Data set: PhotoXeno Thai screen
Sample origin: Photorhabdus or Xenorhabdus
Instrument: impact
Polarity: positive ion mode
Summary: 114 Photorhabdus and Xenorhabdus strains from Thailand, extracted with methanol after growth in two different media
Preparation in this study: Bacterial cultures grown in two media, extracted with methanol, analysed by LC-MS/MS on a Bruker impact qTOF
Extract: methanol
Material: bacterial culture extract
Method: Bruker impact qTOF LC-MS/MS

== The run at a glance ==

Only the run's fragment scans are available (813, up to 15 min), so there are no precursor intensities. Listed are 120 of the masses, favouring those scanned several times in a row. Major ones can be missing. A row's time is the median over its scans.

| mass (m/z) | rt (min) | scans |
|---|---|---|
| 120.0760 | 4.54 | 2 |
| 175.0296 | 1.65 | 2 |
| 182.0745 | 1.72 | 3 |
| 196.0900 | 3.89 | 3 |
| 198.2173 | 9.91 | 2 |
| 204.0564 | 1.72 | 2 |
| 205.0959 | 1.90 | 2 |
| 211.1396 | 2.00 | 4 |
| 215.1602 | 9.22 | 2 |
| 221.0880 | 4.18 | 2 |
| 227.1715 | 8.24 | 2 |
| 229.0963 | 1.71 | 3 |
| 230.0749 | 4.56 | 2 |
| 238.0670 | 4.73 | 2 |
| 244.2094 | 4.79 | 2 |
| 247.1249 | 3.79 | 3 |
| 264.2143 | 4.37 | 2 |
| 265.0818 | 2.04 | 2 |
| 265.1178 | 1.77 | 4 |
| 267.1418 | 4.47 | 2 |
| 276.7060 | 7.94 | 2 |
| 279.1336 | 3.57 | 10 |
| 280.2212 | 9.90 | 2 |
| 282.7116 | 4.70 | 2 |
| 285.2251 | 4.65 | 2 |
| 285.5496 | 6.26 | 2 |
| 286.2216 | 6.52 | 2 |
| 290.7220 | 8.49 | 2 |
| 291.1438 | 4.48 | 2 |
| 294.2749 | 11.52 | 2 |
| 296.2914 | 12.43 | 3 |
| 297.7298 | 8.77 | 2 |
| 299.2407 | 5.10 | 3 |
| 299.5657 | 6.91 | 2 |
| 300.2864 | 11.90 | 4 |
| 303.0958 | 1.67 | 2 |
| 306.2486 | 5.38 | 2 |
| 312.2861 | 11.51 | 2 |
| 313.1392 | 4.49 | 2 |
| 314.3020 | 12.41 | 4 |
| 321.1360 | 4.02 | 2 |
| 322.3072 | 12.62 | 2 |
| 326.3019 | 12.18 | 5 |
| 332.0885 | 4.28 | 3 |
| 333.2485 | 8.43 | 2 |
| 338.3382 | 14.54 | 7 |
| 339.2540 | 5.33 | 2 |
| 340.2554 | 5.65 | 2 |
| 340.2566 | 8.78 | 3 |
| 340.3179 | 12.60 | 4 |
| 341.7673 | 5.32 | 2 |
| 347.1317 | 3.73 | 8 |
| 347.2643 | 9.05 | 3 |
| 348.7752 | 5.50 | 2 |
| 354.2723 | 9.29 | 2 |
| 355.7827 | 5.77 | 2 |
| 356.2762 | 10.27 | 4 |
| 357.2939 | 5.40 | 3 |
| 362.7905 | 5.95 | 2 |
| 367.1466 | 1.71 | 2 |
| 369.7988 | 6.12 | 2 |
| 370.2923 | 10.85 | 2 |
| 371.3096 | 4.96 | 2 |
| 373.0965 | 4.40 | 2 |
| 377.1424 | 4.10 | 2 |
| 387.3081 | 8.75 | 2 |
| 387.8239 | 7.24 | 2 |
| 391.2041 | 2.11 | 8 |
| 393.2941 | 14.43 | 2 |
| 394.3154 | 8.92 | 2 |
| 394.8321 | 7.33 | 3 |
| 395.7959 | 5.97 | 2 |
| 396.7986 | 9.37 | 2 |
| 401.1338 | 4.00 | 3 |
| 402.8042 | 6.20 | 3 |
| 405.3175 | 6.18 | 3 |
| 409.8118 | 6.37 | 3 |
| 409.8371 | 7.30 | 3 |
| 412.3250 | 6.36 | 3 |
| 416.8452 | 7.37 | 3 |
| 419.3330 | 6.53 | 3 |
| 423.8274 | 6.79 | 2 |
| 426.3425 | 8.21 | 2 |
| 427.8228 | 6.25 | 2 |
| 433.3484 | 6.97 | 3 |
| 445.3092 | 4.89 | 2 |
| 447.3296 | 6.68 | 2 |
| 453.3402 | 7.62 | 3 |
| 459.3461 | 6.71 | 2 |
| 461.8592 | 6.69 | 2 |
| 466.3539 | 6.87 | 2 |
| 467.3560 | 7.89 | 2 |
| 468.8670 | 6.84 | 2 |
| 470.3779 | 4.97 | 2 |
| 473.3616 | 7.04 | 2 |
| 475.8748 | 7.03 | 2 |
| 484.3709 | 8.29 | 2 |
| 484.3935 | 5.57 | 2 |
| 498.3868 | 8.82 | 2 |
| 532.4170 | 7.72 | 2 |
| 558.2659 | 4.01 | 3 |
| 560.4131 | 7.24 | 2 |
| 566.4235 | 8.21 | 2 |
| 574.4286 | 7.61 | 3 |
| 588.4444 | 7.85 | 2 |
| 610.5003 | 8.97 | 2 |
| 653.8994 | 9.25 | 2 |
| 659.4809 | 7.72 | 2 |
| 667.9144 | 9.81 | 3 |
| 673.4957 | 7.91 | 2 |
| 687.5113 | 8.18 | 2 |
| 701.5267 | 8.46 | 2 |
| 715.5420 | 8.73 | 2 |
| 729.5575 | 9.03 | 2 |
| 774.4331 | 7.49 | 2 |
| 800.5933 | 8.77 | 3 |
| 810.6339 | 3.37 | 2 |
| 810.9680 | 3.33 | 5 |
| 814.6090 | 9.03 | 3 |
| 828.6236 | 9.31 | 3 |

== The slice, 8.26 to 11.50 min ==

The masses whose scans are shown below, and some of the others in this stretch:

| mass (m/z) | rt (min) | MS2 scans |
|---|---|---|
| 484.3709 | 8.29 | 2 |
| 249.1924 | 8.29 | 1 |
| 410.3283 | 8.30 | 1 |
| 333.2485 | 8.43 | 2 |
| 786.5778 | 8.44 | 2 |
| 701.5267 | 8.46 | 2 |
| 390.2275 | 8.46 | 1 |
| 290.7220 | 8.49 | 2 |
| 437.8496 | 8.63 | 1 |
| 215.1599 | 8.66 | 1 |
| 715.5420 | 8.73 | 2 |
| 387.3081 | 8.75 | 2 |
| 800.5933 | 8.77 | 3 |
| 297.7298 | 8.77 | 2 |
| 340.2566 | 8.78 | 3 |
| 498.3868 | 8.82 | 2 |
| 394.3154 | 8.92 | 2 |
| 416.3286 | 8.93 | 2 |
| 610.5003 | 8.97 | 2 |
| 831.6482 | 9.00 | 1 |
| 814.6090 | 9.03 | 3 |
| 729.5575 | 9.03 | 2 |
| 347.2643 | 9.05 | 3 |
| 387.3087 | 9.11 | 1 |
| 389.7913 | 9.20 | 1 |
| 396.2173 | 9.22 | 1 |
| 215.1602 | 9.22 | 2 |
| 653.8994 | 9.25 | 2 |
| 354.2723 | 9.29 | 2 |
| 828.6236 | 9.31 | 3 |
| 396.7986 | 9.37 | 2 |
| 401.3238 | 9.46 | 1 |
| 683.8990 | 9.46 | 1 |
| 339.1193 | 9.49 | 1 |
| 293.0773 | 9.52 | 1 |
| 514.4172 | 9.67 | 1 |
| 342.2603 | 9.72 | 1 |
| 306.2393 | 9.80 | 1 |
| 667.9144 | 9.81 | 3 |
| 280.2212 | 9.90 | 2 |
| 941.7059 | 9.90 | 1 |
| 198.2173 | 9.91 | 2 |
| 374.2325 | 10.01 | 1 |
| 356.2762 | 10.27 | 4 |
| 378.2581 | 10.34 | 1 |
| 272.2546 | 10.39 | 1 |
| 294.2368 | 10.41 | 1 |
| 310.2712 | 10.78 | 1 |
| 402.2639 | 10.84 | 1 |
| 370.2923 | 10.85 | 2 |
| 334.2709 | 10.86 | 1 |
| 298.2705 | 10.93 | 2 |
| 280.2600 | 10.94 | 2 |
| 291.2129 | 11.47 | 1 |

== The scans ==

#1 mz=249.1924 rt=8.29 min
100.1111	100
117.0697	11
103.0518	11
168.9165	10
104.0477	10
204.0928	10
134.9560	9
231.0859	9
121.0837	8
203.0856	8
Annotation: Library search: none. Candidate ion formulas, none certain: C15H25N2O+, score 0.11. Small ions: 100.1111 C6H14N+.

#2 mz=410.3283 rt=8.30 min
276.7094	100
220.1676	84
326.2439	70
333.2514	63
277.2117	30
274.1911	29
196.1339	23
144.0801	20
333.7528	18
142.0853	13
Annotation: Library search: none. No formula scored well.

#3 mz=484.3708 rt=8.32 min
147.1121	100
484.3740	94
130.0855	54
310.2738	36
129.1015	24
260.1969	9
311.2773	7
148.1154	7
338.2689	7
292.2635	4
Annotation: Likely formula C26H49N3O5 ([M+H]+, ion C26H50N3O5+).
Peaks: 484.3740: C26H50N3O5+ (precursor); 338.2689: C20H36NO3+; 310.2738: C19H36NO2+; 147.1121: C6H15N2O2+; 130.0855: C6H12NO2+; 129.1015: C6H13N2O+

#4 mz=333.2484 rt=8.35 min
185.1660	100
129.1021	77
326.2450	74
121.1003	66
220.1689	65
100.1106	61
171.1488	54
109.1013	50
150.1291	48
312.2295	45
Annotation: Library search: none. No formula scored well. Small ions: 109.1013 C8H13+, 100.1106 C6H14N+.

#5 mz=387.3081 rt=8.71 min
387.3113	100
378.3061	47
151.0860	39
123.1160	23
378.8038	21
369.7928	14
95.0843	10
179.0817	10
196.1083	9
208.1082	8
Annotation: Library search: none. No formula scored well.

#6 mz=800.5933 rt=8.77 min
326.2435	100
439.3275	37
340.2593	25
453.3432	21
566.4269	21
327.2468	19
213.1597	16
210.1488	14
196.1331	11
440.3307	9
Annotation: Likely formula C44H77N7O6 ([M+H]+, ion C44H78N7O6+).
Peaks: 213.1597: C11H21N2O2+; 210.1488: C12H20NO2+; 196.1331: C11H18NO2+
Ranked candidates for C44H77N7O6 [M+H]+: Rhabdopeptide 5, CNC(CC(C)C)C(=O)N(C)C(C(=O)NC(C(=O)N(C)C(C(=O)N(C)C(C(=O)N(C)C(C(=O)NCCc1ccccc1)C(C)C)C(C)C)C(C)C)C(C)C)C(C)C 0.15; CNC(CC(C)C)C(=O)NC(C(=O)N(C)C(C(=O)N(C)C(C(=O)N(C)C(C(=O)N(C)C(C(=O)NCCc1ccccc1)C(C)C)C(C)C)C(C)C)C(C)C)C(C)C 0.05; CC(C)C(NC(=O)C(C(C)C)N(C)C)C(=O)N(C)C(C(=O)N(C)C(C(=O)N(C)C(C(=O)N(C)C(C(=O)NCCc1ccccc1)C(C)C)C(C)C)C(C)C)C(C)C (in silico) 0.05; other 0.75

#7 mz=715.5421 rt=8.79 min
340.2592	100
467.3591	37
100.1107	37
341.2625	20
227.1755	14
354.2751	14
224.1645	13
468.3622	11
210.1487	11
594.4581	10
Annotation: Tentative composition C40H71N6O5+.
Peaks: 224.1645: C13H22NO2+; 210.1487: C12H20NO2+; 100.1107: C6H14N+

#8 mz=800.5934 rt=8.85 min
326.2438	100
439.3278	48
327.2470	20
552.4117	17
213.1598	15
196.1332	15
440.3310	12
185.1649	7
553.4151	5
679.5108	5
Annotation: Likely formula C44H77N7O6 ([M+H]+, ion C44H78N7O6+).
Peaks: 213.1598: C11H21N2O2+; 196.1332: C11H18NO2+; 185.1649: C10H21N2O+
Ranked candidates for C44H77N7O6 [M+H]+: CNC(C(=O)NC(C(=O)N(C)C(C(=O)N(C)C(C(=O)N(C)C(C(=O)N(C)C(CC(C)C)C(=O)NCCc1ccccc1)C(C)C)C(C)C)C(C)C)C(C)C)C(C)C (in silico) 0.12; Rhabdopeptide 5, CNC(CC(C)C)C(=O)N(C)C(C(=O)NC(C(=O)N(C)C(C(=O)N(C)C(C(=O)N(C)C(C(=O)NCCc1ccccc1)C(C)C)C(C)C)C(C)C)C(C)C)C(C)C 0.06; other 0.82

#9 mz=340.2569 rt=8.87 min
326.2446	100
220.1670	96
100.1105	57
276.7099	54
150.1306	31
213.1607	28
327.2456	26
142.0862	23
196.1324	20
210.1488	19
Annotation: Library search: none. Candidate ion formulas, none certain: C18H34N3O3+, score 0.20. Small ions: 100.1105 C6H14N+.

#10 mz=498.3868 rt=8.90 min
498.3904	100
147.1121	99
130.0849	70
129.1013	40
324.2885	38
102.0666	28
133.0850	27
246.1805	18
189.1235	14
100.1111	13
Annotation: Likely formula C27H51N3O5 ([M+H]+, ion C27H52N3O5+). This scan alone may not settle the call.
Peaks: 498.3904: C27H52N3O5+ (precursor); 324.2885: C20H38NO2+; 246.1805: C11H24N3O3+; 189.1235: C8H17N2O3+; 147.1121: C6H15N2O2+; 130.0849: C6H12NO2+; 129.1013: C6H13N2O+; 102.0666: C3H8N3O+; 100.1111: C6H14N+

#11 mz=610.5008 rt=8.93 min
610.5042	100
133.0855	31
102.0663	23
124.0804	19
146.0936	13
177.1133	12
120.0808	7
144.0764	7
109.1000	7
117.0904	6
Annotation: Ion formula C36H68NO6+; adduct and structure open. This scan alone may not settle the call.
Peaks: 610.5042: C36H68NO6+ (precursor); 117.0904: C6H13O2+; 109.1000: C8H13+

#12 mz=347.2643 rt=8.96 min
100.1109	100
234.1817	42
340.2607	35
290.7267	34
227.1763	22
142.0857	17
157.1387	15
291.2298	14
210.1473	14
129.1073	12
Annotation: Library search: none. No formula scored well. Small ions: 100.1109 C6H14N+.

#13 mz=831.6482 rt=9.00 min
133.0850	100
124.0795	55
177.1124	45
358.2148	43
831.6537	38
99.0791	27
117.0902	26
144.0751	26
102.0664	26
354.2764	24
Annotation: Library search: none. No formula scored well.

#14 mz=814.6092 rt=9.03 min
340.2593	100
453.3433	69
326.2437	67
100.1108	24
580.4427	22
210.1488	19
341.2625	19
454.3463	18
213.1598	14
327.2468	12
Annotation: Tentative composition C45H80N7O6+.
Peaks: 213.1598: C11H21N2O2+; 210.1488: C12H20NO2+; 100.1108: C6H14N+

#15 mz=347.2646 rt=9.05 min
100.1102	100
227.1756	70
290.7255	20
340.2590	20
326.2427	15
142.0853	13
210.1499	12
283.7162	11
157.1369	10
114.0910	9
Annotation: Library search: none. No formula scored well. Small ions: 100.1102 C6H14N+.

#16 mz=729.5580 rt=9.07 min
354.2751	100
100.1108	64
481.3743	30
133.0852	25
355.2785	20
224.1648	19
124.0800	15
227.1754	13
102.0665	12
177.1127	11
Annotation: Likely formula C41H72N6O5 ([M+H]+, ion C41H73N6O5+).
Peaks: 224.1648: C13H22NO2+; 102.0665: C3H8N3O+; 100.1108: C6H14N+
Ranked candidates for C41H72N6O5 [M+H]+: CNC(CC(C)C)C(=O)N(C)C(CC(C)C)C(=O)NC(C(=O)N(C)C(CC(C)C)C(=O)N(C)C(CC(C)C)C(=O)NCCc1ccccc1)C(C)C 0.06; CNC(CC(C)C)C(=O)NC(C(=O)N(C)C(CC(C)C)C(=O)N(C)C(CC(C)C)C(=O)N(C)C(CC(C)C)C(=O)NCCc1ccccc1)C(C)C (in silico) 0.06; other 0.88

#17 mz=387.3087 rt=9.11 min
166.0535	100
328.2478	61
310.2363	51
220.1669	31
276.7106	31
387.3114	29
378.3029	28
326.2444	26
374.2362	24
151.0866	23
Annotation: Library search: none. No formula scored well.

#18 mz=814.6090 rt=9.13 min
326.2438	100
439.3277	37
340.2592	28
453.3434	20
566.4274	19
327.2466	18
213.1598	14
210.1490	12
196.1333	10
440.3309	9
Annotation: Tentative composition C45H80N7O6+.
Peaks: 213.1598: C11H21N2O2+; 210.1490: C12H20NO2+; 196.1333: C11H18NO2+

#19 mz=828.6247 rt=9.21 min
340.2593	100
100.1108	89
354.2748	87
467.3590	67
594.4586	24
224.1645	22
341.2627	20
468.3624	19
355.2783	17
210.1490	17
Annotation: Tentative composition C46H82N7O6+.
Peaks: 224.1645: C13H22NO2+; 210.1490: C12H20NO2+; 100.1108: C6H14N+

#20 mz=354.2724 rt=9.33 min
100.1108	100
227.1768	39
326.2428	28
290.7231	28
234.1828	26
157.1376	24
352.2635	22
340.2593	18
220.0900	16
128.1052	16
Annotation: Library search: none. Candidate ion formulas, none certain: C19H36N3O3+, score 0.20. Mass differences fit C2H4 to 326.2428. Small ions: 100.1108 C6H14N+.

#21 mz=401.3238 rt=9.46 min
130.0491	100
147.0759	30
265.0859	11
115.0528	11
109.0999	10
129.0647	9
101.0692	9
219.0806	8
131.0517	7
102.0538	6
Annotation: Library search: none. No formula scored well. Small ions: 102.0538 C4H8NO2+, 101.0692 C4H9N2O+.

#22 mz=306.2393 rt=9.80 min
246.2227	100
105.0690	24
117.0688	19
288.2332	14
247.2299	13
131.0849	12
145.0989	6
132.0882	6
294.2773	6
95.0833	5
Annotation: Ion formula C19H32NO2+; adduct and structure open.
Peaks: 288.2332: C19H30NO+ (H2O lost); 246.2227: C17H28N+ (C2H4O2 lost); 145.0989: C11H13+; 131.0849: C10H11+; 117.0688: C9H9+; 105.0690: C8H9+; 95.0833: C7H11+

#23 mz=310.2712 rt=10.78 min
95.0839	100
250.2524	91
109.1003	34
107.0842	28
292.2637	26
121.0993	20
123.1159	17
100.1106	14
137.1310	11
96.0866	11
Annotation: Tentative composition C19H36NO2+.
Peaks: 292.2637: C19H34NO+ (H2O lost); 250.2524: C17H32N+ (C2H4O2 lost); 137.1310: C10H17+; 123.1159: C9H15+; 121.0993: C9H13+; 109.1003: C8H13+; 107.0842: C8H11+; 100.1106: C6H14N+; 95.0839: C7H11+

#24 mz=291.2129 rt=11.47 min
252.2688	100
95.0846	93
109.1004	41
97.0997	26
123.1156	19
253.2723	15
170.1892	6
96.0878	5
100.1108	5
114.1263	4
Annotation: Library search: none. No formula scored well. Small ions: 170.1892 C11H24N+, 97.0997 C7H13+.

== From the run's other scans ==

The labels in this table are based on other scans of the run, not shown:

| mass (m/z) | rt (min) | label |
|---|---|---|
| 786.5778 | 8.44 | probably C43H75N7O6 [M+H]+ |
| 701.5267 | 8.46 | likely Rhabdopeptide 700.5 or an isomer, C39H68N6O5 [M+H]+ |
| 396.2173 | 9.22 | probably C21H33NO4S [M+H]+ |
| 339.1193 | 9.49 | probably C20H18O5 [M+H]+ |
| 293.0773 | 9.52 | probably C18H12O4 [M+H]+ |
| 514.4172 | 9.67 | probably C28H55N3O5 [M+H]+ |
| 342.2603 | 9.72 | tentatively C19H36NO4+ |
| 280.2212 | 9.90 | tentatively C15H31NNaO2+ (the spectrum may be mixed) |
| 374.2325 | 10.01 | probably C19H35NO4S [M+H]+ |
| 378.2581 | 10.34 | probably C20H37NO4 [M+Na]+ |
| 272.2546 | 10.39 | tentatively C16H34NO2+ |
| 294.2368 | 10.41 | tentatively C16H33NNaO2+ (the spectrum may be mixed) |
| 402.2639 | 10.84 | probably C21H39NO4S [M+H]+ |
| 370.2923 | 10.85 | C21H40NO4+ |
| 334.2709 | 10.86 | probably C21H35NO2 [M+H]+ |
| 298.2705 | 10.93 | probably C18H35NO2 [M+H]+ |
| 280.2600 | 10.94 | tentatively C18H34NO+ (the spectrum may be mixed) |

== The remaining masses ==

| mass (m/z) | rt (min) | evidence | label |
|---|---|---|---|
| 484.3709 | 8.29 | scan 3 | probably C26H49N3O5 [M+H]+ |
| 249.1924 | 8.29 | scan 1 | unlabelled |
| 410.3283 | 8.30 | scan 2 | unlabelled |
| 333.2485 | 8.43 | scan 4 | unlabelled |
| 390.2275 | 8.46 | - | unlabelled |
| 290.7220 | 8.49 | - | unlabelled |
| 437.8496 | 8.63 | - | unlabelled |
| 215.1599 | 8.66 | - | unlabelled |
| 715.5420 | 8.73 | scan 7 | tentatively C40H71N6O5+ |
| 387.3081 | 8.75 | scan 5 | unlabelled |
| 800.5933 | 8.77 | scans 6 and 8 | probably C44H77N7O6 [M+H]+ |
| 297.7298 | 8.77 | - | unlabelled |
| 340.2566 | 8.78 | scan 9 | unlabelled |
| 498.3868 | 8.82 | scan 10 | probably C27H51N3O5 [M+H]+ |
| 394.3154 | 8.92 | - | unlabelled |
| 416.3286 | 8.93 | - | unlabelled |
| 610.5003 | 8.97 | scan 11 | probably C36H68NO6+ |
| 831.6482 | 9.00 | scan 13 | unlabelled |
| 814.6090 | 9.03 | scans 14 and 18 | tentatively C45H80N7O6+ |
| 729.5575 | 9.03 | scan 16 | probably C41H72N6O5 [M+H]+ |
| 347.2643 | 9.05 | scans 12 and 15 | unlabelled |
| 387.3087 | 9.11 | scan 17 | unlabelled |
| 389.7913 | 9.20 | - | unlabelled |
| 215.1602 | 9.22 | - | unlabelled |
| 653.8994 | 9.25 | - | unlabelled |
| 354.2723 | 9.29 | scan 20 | unlabelled |
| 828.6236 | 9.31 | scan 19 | tentatively C46H82N7O6+ |
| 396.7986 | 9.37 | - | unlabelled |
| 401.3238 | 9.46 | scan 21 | unlabelled |
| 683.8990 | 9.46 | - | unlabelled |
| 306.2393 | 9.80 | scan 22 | C19H32NO2+ |
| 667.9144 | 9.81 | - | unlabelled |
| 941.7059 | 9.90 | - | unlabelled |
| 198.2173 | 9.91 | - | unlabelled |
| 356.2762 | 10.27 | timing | probably [M+H]+ of the molecule that gives 378.2581 (C20H37NO4) |
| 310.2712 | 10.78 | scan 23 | tentatively C19H36NO2+ |
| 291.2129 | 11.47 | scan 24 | unlabelled |

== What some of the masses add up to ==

- At 10.34 min, 2 masses probably come from one molecule, C20H37NO4: 378.2581 [M+Na]+ and 356.2762 [M+H]+.